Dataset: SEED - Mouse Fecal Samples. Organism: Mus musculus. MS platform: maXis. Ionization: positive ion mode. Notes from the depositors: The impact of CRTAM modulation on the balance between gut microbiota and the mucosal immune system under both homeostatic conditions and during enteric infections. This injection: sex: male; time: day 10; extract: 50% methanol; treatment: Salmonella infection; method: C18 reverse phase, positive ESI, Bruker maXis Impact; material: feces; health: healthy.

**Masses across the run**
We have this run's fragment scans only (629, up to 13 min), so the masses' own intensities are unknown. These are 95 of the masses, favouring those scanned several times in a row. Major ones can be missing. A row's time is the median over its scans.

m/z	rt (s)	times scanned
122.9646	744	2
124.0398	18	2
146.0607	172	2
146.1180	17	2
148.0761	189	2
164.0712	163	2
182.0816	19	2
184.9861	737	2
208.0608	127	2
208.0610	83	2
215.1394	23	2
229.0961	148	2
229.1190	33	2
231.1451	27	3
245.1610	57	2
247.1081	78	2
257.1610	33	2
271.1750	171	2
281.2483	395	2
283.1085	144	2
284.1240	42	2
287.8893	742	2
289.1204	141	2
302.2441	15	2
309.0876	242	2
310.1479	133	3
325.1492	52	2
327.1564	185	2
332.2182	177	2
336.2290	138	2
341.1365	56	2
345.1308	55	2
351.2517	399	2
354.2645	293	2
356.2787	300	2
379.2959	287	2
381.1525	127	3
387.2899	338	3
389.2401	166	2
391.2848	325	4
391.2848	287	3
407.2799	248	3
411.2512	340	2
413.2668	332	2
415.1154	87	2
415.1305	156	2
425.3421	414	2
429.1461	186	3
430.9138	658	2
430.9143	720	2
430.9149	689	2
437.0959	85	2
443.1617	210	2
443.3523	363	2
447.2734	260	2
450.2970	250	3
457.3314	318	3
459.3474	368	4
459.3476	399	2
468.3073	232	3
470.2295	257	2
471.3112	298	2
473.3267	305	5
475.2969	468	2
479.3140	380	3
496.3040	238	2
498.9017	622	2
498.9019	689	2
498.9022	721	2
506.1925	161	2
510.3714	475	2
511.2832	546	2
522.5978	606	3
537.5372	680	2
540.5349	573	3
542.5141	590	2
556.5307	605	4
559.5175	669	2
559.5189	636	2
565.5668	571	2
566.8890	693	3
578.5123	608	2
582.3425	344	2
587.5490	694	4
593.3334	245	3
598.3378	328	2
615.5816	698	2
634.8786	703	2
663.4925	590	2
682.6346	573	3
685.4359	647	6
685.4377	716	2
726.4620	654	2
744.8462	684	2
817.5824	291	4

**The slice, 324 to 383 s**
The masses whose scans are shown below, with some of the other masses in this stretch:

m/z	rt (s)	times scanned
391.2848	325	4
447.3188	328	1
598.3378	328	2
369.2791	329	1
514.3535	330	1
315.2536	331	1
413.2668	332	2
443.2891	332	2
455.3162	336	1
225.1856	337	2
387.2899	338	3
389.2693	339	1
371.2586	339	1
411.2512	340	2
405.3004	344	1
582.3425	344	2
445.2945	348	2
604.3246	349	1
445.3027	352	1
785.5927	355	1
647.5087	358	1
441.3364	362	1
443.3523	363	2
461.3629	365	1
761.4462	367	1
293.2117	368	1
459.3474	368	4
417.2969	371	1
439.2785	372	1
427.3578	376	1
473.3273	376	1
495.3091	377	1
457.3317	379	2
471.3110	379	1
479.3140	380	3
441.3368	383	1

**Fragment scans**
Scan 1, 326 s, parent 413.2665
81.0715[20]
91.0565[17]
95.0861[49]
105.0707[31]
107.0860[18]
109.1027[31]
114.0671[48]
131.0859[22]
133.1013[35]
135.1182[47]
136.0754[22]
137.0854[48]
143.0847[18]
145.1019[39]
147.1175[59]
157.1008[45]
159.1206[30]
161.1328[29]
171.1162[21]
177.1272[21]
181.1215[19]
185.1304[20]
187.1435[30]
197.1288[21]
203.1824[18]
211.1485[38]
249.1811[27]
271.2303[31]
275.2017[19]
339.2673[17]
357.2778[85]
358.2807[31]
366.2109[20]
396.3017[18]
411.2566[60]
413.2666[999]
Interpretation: Ion formula C24H38NaO4+; adduct and structure open. Likely class: Steroids and steroid derivatives.
Structure candidates for C24H38O4 [M+Na]+, most likely first:
  Apocholic acid, CC(CCC(=O)O)C1CCC2=C3CCC4CC(O)CCC4(C)C3CC(O)C21C, p=0.27
  3alpha,12beta-Dihydroxy-5beta-chol-6-en-24-oic Acid, CC(CCC(=O)O)C1CCC2C3C=CC4CC(O)CCC4(C)C3CC(O)C12C, p=0.04
  3beta,6beta-Dihydroxychol-4-en-24-oic Acid, CC(CCC(=O)O)C1CCC2C3CC(O)C4=CC(O)CCC4(C)C3CCC12C, p=0.03
  other, p=0.66
Peak assignments:
  95.0861: C7H11+
  105.0707: C8H9+
  107.0860: C8H11+
  131.0859: C10H11+
  133.1013: C10H13+
  135.1182: C10H15+
  145.1019: C11H13+
  147.1175: C11H15+
  157.1008: C12H13+
  161.1328: C12H17+
  177.1272: C12H17O+
  181.1215: C9H18NaO2+
  211.1485: C16H19+
  275.2017: C18H27O2+
  339.2673: C22H36NaO+ loss of C2H2O3
  357.2778: C22H38NaO2+ loss of C2O2
  413.2666: C24H38NaO4+ (precursor)

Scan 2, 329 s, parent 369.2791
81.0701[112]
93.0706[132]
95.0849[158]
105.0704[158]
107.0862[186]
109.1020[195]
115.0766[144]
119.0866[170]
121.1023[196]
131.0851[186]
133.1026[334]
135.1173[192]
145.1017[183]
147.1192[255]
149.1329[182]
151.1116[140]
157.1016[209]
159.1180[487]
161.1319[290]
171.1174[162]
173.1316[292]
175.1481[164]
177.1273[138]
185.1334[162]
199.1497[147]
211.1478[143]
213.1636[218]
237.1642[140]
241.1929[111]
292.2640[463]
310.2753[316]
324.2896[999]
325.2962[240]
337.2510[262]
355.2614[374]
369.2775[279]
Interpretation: Ion formula C25H37O2+; adduct and structure open.
Peak assignments:
  81.0701: C6H9+
  93.0706: C7H9+
  95.0849: C7H11+
  105.0704: C8H9+
  107.0862: C8H11+
  109.1020: C8H13+
  115.0766: C6H11O2+
  119.0866: C9H11+
  121.1023: C9H13+
  131.0851: C10H11+
  133.1026: C10H13+
  135.1173: C10H15+
  145.1017: C11H13+
  149.1329: C11H17+
  151.1116: C10H15O+
  157.1016: C12H13+
  159.1180: C12H15+
  171.1174: C13H15+
  175.1481: C13H19+
  177.1273: C12H17O+
  185.1334: C14H17+
  199.1497: C15H19+
  211.1478: C16H19+
  213.1636: C16H21+
  237.1642: C18H21+
  369.2775: C25H37O2+ (precursor)

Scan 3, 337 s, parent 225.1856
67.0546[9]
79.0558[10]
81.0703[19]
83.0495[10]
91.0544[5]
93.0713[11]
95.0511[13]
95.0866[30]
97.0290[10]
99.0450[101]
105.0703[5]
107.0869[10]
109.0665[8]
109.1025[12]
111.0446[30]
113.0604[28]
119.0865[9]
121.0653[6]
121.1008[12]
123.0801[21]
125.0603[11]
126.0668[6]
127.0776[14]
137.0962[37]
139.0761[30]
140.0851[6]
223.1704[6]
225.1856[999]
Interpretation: C14H25O2+; most likely C14H24O2 as [M+H]+. No structure assigned.
Peak assignments:
  67.0546: C5H7+
  81.0703: C6H9+
  83.0495: C5H7O+
  91.0544: C7H7+
  95.0866: C7H11+
  97.0290: C5H5O2+
  99.0450: C5H7O2+
  105.0703: C8H9+
  107.0869: C8H11+
  109.1025: C8H13+
  111.0446: C6H7O2+
  113.0604: C6H9O2+
  119.0865: C9H11+
  121.0653: C8H9O+
  121.1008: C9H13+
  123.0801: C8H11O+
  125.0603: C7H9O2+
  137.0962: C9H13O+ loss of C5H12O
  139.0761: C8H11O2+ loss of C6H14
  225.1856: C14H25O2+ (precursor)

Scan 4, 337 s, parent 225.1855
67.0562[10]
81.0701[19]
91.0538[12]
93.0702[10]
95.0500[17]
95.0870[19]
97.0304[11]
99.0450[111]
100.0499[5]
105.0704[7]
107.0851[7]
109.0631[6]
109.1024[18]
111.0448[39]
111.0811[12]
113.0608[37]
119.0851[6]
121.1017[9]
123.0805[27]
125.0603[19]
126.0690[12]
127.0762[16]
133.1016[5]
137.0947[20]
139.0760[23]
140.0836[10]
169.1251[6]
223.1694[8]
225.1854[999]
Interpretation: C14H25O2+; most likely C14H24O2 as [M+H]+. No structure assigned.
Peak assignments:
  81.0701: C6H9+
  91.0538: C7H7+
  93.0702: C7H9+
  95.0500: C6H7O+
  99.0450: C5H7O2+
  105.0704: C8H9+
  107.0851: C8H11+
  109.1024: C8H13+
  111.0448: C6H7O2+
  111.0811: C7H11O+
  113.0608: C6H9O2+
  119.0851: C9H11+
  121.1017: C9H13+
  123.0805: C8H11O+
  125.0603: C7H9O2+
  127.0762: C7H11O2+ loss of C7H14
  139.0760: C8H11O2+ loss of C6H14
  225.1854: C14H25O2+ (precursor)

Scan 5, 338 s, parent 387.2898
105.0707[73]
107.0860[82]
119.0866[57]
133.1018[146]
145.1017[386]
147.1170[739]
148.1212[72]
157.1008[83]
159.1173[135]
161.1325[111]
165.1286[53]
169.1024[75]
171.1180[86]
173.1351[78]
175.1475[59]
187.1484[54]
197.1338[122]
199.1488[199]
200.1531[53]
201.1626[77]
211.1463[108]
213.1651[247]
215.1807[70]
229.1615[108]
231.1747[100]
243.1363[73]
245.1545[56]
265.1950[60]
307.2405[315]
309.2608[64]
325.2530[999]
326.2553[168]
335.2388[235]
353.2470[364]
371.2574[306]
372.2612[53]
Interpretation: Tentative composition C25H39O3+.
Peak assignments:
  105.0707: C8H9+
  107.0860: C8H11+
  119.0866: C9H11+
  133.1018: C10H13+
  145.1017: C11H13+
  147.1170: C11H15+
  157.1008: C12H13+
  159.1173: C12H15+
  161.1325: C12H17+
  165.1286: C11H17O+
  169.1024: C13H13+
  171.1180: C13H15+
  187.1484: C14H19+
  197.1338: C15H17+
  199.1488: C15H19+
  213.1651: C16H21+
  215.1807: C16H23+
  231.1747: C16H23O+
  245.1545: C16H21O2+
  325.2530: C23H33O+ loss of C2H6O2
  335.2388: C24H31O+
  353.2470: C24H33O2+

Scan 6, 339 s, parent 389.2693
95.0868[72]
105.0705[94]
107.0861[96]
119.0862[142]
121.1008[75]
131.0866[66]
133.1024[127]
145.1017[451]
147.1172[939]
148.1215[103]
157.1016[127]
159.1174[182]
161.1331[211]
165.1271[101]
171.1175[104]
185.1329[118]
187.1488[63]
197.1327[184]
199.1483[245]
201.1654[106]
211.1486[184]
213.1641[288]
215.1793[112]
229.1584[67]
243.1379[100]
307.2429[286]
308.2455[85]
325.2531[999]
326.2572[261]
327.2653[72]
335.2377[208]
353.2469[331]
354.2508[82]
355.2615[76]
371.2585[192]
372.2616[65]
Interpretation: Ion formula C24H37O4+; adduct and structure open.
Peak assignments:
  95.0868: C7H11+
  105.0705: C8H9+
  107.0861: C8H11+
  119.0862: C9H11+
  121.1008: C9H13+
  131.0866: C10H11+
  133.1024: C10H13+
  145.1017: C11H13+
  147.1172: C11H15+
  157.1016: C12H13+
  159.1174: C12H15+
  161.1331: C12H17+
  165.1271: C11H17O+
  171.1175: C13H15+
  185.1329: C14H17+
  187.1488: C14H19+
  197.1327: C15H17+
  199.1483: C15H19+
  201.1654: C15H21+
  211.1486: C16H19+
  213.1641: C16H21+
  215.1793: C16H23+
  229.1584: C16H21O+
  243.1379: C16H19O2+
  307.2429: C23H31+
  325.2531: C23H33O+ loss of CH2O2 + H2O
  335.2377: C24H31O+ loss of 3 H2O
  371.2585: C24H35O3+ loss of H2O

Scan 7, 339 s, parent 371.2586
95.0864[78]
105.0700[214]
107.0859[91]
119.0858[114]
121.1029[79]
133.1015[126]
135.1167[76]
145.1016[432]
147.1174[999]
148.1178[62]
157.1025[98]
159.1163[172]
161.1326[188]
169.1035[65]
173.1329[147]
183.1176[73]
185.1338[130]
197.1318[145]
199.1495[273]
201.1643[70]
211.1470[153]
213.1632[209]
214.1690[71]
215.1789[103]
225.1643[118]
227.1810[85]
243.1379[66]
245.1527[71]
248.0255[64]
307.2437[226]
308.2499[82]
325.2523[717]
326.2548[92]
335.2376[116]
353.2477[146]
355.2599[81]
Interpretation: Ion formula C24H35O3+; adduct and structure open.
Peak assignments:
  95.0864: C7H11+
  105.0700: C8H9+
  107.0859: C8H11+
  119.0858: C9H11+
  133.1015: C10H13+
  135.1167: C10H15+
  145.1016: C11H13+
  147.1174: C11H15+
  157.1025: C12H13+
  161.1326: C12H17+
  173.1329: C13H17+
  183.1176: C14H15+
  185.1338: C14H17+
  199.1495: C15H19+
  201.1643: C15H21+
  225.1643: C17H21+
  227.1810: C17H23+
  243.1379: C16H19O2+
  307.2437: C23H31+ loss of CH2O2 + H2O
  325.2523: C23H33O+ loss of CH2O2
  335.2376: C24H31O+ loss of 2 H2O
  353.2477: C24H33O2+ loss of H2O

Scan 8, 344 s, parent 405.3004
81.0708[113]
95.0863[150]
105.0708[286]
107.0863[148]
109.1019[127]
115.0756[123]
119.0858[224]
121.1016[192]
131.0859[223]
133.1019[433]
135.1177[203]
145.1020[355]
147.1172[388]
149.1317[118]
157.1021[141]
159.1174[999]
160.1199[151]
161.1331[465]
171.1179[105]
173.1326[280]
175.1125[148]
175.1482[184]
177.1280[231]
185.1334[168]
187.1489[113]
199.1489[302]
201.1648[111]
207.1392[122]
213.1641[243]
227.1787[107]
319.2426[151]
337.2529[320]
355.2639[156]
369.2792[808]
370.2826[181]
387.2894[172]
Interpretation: Ion formula C25H41O4+; adduct and structure open.
Peak assignments:
  81.0708: C6H9+
  95.0863: C7H11+
  105.0708: C8H9+
  107.0863: C8H11+
  109.1019: C8H13+
  115.0756: C6H11O2+
  119.0858: C9H11+
  121.1016: C9H13+
  131.0859: C10H11+
  133.1019: C10H13+
  135.1177: C10H15+
  145.1020: C11H13+
  147.1172: C11H15+
  157.1021: C12H13+
  159.1174: C12H15+
  161.1331: C12H17+
  171.1179: C13H15+
  173.1326: C13H17+
  175.1125: C12H15O+
  175.1482: C13H19+
  177.1280: C12H17O+
  185.1334: C14H17+
  187.1489: C14H19+
  199.1489: C15H19+
  201.1648: C15H21+
  207.1392: C13H19O2+
  213.1641: C16H21+
  319.2426: C24H31+
  337.2529: C24H33O+
  355.2639: C24H35O2+
  369.2792: C25H37O2+ loss of 2 H2O
  387.2894: C25H39O3+ loss of H2O

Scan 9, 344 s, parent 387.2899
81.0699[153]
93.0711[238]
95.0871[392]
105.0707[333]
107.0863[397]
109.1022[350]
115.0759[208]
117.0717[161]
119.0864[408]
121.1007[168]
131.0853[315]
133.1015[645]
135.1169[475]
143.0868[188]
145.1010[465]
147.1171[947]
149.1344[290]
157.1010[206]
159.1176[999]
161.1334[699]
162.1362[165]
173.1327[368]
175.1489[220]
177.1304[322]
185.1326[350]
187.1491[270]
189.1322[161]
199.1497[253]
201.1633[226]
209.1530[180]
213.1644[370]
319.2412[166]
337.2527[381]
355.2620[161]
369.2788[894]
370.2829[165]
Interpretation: Ion formula C25H39O3+; adduct and structure open.
Peak assignments:
  81.0699: C6H9+
  93.0711: C7H9+
  105.0707: C8H9+
  107.0863: C8H11+
  109.1022: C8H13+
  115.0759: C6H11O2+
  119.0864: C9H11+
  121.1007: C9H13+
  131.0853: C10H11+
  133.1015: C10H13+
  135.1169: C10H15+
  143.0868: C11H11+
  145.1010: C11H13+
  147.1171: C11H15+
  157.1010: C12H13+
  159.1176: C12H15+
  161.1334: C12H17+
  173.1327: C13H17+
  175.1489: C13H19+
  185.1326: C14H17+
  187.1491: C14H19+
  199.1497: C15H19+
  213.1644: C16H21+
  337.2527: C24H33O+
  369.2788: C25H37O2+ loss of H2O

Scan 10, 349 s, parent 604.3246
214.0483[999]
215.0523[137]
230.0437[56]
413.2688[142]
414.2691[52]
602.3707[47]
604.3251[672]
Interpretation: Tentative composition C34H47NNaO7+.
Structure candidates for C34H47NO7 [M+Na]+, most likely first:
  CC(CCC(=O)O)C1CCC2C3C(O)CC4CC(OC(=O)CC5C(=O)Nc6ccccc65)CCC4(C)C3CC(O)C12C (in silico), p=0.23
  other, p=0.77
Peak assignments:
  214.0483: C10H9NNaO3+
  230.0437: C10H9NNaO4+
  604.3251: C34H47NNaO7+ (precursor)

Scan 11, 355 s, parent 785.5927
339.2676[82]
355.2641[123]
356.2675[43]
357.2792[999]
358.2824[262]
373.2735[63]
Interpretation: Ion formula C48H81O8+; adduct and structure open.
Peak assignments:
  355.2641: C24H35O2+
  357.2792: C24H37O2+
  373.2735: C24H37O3+

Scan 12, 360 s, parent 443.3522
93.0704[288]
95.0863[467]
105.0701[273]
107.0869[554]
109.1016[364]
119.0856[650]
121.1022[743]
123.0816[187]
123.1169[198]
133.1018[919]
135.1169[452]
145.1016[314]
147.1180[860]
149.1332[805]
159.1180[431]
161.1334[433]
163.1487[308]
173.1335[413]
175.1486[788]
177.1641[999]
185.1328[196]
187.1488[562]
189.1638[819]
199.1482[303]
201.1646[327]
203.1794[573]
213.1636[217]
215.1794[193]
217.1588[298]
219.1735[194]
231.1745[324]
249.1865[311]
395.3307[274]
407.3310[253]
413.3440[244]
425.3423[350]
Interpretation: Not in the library, but it fragments like Platanic acid (CC(=O)C1CCC2(C(=O)O)CCC3(C)C(CCC4C5(C)CCC(O)C(C)(C)C5CCC43C)C12) offset by -15.9949 = -O. So [M+H]+ of C29H46O3. Most simply one oxygen fewer (a deoxy form), position undetermined. The formula is firmer than the structure.
Peak assignments:
  93.0704: C7H9+
  95.0863: C7H11+
  105.0701: C8H9+
  107.0869: C8H11+
  109.1016: C8H13+
  119.0856: C9H11+
  121.1022: C9H13+
  123.1169: C9H15+
  133.1018: C10H13+
  135.1169: C10H15+
  145.1016: C11H13+
  147.1180: C11H15+
  149.1332: C11H17+
  159.1180: C12H15+
  161.1334: C12H17+
  163.1487: C12H19+
  173.1335: C13H17+
  175.1486: C13H19+
  177.1641: C13H21+
  185.1328: C14H17+
  187.1488: C14H19+
  189.1638: C14H21+
  201.1646: C15H21+
  203.1794: C15H23+
  215.1794: C16H23+
  217.1588: C15H21O+
  395.3307: C28H43O+ loss of CH4O2
  407.3310: C29H43O+ loss of 2 H2O
  413.3440: C28H45O2+ loss of CH2O
  425.3423: C29H45O2+ loss of H2O

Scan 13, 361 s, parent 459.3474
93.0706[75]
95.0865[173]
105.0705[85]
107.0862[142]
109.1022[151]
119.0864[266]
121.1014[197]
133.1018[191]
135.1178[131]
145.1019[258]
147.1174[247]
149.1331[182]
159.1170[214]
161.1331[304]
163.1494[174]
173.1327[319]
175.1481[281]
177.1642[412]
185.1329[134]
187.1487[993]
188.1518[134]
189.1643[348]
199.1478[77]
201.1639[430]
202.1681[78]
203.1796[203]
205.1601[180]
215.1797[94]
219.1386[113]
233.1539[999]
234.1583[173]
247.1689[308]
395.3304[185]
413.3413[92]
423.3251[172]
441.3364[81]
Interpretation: C29H47O4+; most likely C29H46O4 as [M+H]+. No structure assigned. Likely class: Prenol lipids.
Peak assignments:
  93.0706: C7H9+
  95.0865: C7H11+
  105.0705: C8H9+
  107.0862: C8H11+
  109.1022: C8H13+
  119.0864: C9H11+
  121.1014: C9H13+
  133.1018: C10H13+
  135.1178: C10H15+
  145.1019: C11H13+
  147.1174: C11H15+
  149.1331: C11H17+
  159.1170: C12H15+
  161.1331: C12H17+
  163.1494: C12H19+
  173.1327: C13H17+
  175.1481: C13H19+
  177.1642: C13H21+
  185.1329: C14H17+
  187.1487: C14H19+
  189.1643: C14H21+
  199.1478: C15H19+
  201.1639: C15H21+
  203.1796: C15H23+
  205.1601: C14H21O+
  215.1797: C16H23+
  219.1386: C14H19O2+
  233.1539: C15H21O2+
  247.1689: C16H23O2+
  395.3304: C28H43O+ loss of CH2O2 + H2O
  413.3413: C28H45O2+ loss of CH2O2
  423.3251: C29H43O2+ loss of 2 H2O
  441.3364: C29H45O3+ loss of H2O

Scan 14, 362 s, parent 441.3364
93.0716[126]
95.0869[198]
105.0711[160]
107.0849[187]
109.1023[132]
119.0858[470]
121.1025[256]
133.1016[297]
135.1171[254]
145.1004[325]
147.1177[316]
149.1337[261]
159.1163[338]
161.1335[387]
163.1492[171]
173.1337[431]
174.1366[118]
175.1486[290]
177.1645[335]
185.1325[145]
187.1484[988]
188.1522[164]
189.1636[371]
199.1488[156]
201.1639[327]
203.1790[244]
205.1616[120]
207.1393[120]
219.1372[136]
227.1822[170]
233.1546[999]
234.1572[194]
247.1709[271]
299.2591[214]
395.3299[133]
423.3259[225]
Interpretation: Ion formula C29H45O3+; adduct and structure open. Likely class: Prenol lipids.
Peak assignments:
  105.0711: C8H9+
  109.1023: C8H13+
  119.0858: C9H11+
  121.1025: C9H13+
  133.1016: C10H13+
  135.1171: C10H15+
  147.1177: C11H15+
  149.1337: C11H17+
  161.1335: C12H17+
  163.1492: C12H19+
  173.1337: C13H17+
  175.1486: C13H19+
  177.1645: C13H21+
  185.1325: C14H17+
  187.1484: C14H19+
  189.1636: C14H21+
  199.1488: C15H19+
  201.1639: C15H21+
  207.1393: C13H19O2+
  233.1546: C15H21O2+
  247.1709: C16H23O2+
  299.2591: C18H35O3+
  423.3259: C29H43O2+ loss of H2O

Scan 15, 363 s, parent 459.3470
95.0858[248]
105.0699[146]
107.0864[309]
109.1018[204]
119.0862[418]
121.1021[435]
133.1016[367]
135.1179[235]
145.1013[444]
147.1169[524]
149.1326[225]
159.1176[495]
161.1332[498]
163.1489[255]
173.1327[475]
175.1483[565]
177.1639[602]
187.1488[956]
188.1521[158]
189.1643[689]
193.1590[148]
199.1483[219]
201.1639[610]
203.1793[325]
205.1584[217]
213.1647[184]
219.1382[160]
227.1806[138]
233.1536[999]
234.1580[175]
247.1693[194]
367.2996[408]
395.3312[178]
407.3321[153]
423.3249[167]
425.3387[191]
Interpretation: C29H47O4+; most likely C29H46O4 as [M+H]+. No structure assigned. Likely class: Prenol lipids.
Peak assignments:
  95.0858: C7H11+
  105.0699: C8H9+
  107.0864: C8H11+
  109.1018: C8H13+
  119.0862: C9H11+
  121.1021: C9H13+
  133.1016: C10H13+
  135.1179: C10H15+
  145.1013: C11H13+
  147.1169: C11H15+
  149.1326: C11H17+
  159.1176: C12H15+
  161.1332: C12H17+
  163.1489: C12H19+
  173.1327: C13H17+
  175.1483: C13H19+
  177.1639: C13H21+
  187.1488: C14H19+
  189.1643: C14H21+
  193.1590: C13H21O+
  199.1483: C15H19+
  201.1639: C15H21+
  203.1793: C15H23+
  205.1584: C14H21O+
  213.1647: C16H21+
  219.1382: C14H19O2+
  227.1806: C17H23+
  233.1536: C15H21O2+
  247.1693: C16H23O2+
  367.2996: C26H39O+ loss of C3H8O3
  395.3312: C28H43O+ loss of CH2O2 + H2O

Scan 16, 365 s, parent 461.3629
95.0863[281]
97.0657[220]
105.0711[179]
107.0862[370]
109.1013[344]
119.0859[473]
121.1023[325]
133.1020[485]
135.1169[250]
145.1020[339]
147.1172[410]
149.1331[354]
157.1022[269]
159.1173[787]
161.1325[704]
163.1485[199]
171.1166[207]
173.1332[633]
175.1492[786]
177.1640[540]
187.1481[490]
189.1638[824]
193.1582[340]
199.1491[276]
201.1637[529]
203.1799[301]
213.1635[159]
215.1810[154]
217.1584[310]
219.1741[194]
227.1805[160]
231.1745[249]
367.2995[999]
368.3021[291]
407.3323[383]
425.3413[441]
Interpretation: C29H49O4+; most likely C29H48O4 as [M+H]+. No structure assigned.
Peak assignments:
  95.0863: C7H11+
  97.0657: C6H9O+
  105.0711: C8H9+
  107.0862: C8H11+
  109.1013: C8H13+
  119.0859: C9H11+
  121.1023: C9H13+
  133.1020: C10H13+
  135.1169: C10H15+
  145.1020: C11H13+
  147.1172: C11H15+
  149.1331: C11H17+
  157.1022: C12H13+
  159.1173: C12H15+
  161.1325: C12H17+
  163.1485: C12H19+
  171.1166: C13H15+
  173.1332: C13H17+
  175.1492: C13H19+
  177.1640: C13H21+
  187.1481: C14H19+
  189.1638: C14H21+
  199.1491: C15H19+
  201.1637: C15H21+
  203.1799: C15H23+
  213.1635: C16H21+
  215.1810: C16H23+
  217.1584: C15H21O+
  219.1741: C15H23O+
  227.1805: C17H23+
  231.1745: C16H23O+
  367.2995: C26H39O+
  407.3323: C29H43O+ loss of 3 H2O
  425.3413: C29H45O2+ loss of 2 H2O

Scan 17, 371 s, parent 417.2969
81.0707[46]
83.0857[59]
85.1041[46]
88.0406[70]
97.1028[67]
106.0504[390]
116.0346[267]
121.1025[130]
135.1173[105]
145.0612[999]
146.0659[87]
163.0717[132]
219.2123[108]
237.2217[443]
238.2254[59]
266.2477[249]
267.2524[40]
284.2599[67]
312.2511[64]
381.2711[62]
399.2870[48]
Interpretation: C21H41N2O6+; most likely C21H40N2O6 as [M+H]+. No structure assigned.
Structure candidates for C21H40N2O6 [M+H]+, most likely first:
  CCCCCCCCCCCCCC(O)CC(=O)NCC(=O)NC(CO)C(=O)O (in silico), p=0.15
  CC(C)CCCCCCCCCCC(O)CC(=O)NCC(=O)NC(CO)C(=O)O (in silico), p=0.06
  other, p=0.79
Peak assignments:
  81.0707: C6H9+
  83.0857: C6H11+
  88.0406: C3H6NO2+
  106.0504: C3H8NO3+
  116.0346: C4H6NO3+
  121.1025: C9H13+
  135.1173: C10H15+
  145.0612: C5H9N2O3+
  163.0717: C5H11N2O4+
  219.2123: C16H27+
  237.2217: C16H29O+
  266.2477: C17H32NO+
  284.2599: C17H34NO2+
  399.2870: C21H39N2O5+ loss of H2O

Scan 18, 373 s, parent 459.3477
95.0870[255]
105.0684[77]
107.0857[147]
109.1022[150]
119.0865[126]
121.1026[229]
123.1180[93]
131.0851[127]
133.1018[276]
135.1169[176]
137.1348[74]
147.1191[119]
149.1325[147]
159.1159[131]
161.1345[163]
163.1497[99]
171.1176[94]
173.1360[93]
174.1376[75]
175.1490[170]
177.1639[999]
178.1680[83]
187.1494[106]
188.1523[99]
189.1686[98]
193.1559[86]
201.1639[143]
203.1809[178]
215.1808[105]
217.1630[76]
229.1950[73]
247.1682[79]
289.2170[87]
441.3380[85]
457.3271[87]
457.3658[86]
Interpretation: C29H47O4+; most likely C29H46O4 as [M+H]+. No structure assigned. Likely class: Prenol lipids.
Peak assignments:
  107.0857: C8H11+
  109.1022: C8H13+
  119.0865: C9H11+
  121.1026: C9H13+
  123.1180: C9H15+
  131.0851: C10H11+
  133.1018: C10H13+
  135.1169: C10H15+
  149.1325: C11H17+
  163.1497: C12H19+
  171.1176: C13H15+
  175.1490: C13H19+
  177.1639: C13H21+
  187.1494: C14H19+
  201.1639: C15H21+
  203.1809: C15H23+
  215.1808: C16H23+
  229.1950: C17H25+
  289.2170: C19H29O2+
  441.3380: C29H45O3+ loss of H2O

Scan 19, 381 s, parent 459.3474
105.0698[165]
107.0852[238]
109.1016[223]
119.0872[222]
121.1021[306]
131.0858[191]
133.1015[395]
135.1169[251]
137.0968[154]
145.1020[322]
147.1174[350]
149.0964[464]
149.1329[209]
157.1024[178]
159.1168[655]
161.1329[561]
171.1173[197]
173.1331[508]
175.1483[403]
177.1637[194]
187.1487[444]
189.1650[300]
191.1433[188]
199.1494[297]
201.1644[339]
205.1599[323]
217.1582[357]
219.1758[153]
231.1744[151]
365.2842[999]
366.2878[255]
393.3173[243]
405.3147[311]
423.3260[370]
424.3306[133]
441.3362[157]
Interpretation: C29H47O4+; most likely C29H46O4 as [M+H]+. No structure assigned.
Peak assignments:
  105.0698: C8H9+
  107.0852: C8H11+
  109.1016: C8H13+
  121.1021: C9H13+
  131.0858: C10H11+
  133.1015: C10H13+
  135.1169: C10H15+
  137.0968: C9H13O+
  145.1020: C11H13+
  147.1174: C11H15+
  149.0964: C10H13O+
  149.1329: C11H17+
  157.1024: C12H13+
  159.1168: C12H15+
  161.1329: C12H17+
  171.1173: C13H15+
  173.1331: C13H17+
  175.1483: C13H19+
  177.1637: C13H21+
  187.1487: C14H19+
  189.1650: C14H21+
  191.1433: C13H19O+
  199.1494: C15H19+
  201.1644: C15H21+
  205.1599: C14H21O+
  219.1758: C15H23O+
  231.1744: C16H23O+
  365.2842: C26H37O+
  393.3173: C28H41O+
  405.3147: C29H41O+ loss of 3 H2O
  423.3260: C29H43O2+ loss of 2 H2O
  441.3362: C29H45O3+ loss of H2O

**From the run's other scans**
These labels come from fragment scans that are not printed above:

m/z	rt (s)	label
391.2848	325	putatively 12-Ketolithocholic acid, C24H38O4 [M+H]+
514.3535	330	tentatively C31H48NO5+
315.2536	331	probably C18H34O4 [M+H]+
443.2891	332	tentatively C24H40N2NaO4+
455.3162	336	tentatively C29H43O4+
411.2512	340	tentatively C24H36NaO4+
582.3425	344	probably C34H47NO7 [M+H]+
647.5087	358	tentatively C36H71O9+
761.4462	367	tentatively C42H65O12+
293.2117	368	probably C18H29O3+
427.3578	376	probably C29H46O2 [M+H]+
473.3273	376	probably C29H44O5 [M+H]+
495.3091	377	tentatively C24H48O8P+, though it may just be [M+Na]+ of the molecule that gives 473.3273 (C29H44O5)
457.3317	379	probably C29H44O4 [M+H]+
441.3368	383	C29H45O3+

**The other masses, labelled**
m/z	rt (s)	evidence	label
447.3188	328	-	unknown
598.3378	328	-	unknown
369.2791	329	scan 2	C25H37O2+
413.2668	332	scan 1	C24H38NaO4+
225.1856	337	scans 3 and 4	probably C14H24O2 [M+H]+
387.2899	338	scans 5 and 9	tentatively C25H39O3+
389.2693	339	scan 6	C24H37O4+
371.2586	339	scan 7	C24H35O3+
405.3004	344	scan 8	C25H41O4+
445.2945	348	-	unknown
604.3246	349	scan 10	tentatively C34H47NNaO7+
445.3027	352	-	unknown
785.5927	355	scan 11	C48H81O8+
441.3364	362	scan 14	C29H45O3+
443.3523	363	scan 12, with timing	probably [M+H-H2O]+ of the molecule that gives 461.3629 (C29H48O4)
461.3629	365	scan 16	probably C29H48O4 [M+H]+
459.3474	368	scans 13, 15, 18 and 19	probably C29H46O4 [M+H]+
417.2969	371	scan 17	probably C21H40N2O6 [M+H]+
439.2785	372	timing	probably [M+Na]+ of the molecule that gives 417.2969 (C21H40N2O6)
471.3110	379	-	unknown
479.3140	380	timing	probably [M+Na]+ of the molecule that gives 457.3317 (C29H44O4)

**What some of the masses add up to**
- At 365 s, 2 masses probably come from one molecule, C29H48O4: 461.3629 [M+H]+ and 443.3523 [M+H-H2O]+.
- At 371 s, 2 masses probably come from one molecule, C21H40N2O6: 417.2969 [M+H]+ and 439.2785 [M+Na]+.
- At 379 s, 2 masses probably come from one molecule, C29H44O4: 457.3317 [M+H]+ and 479.3140 [M+Na]+.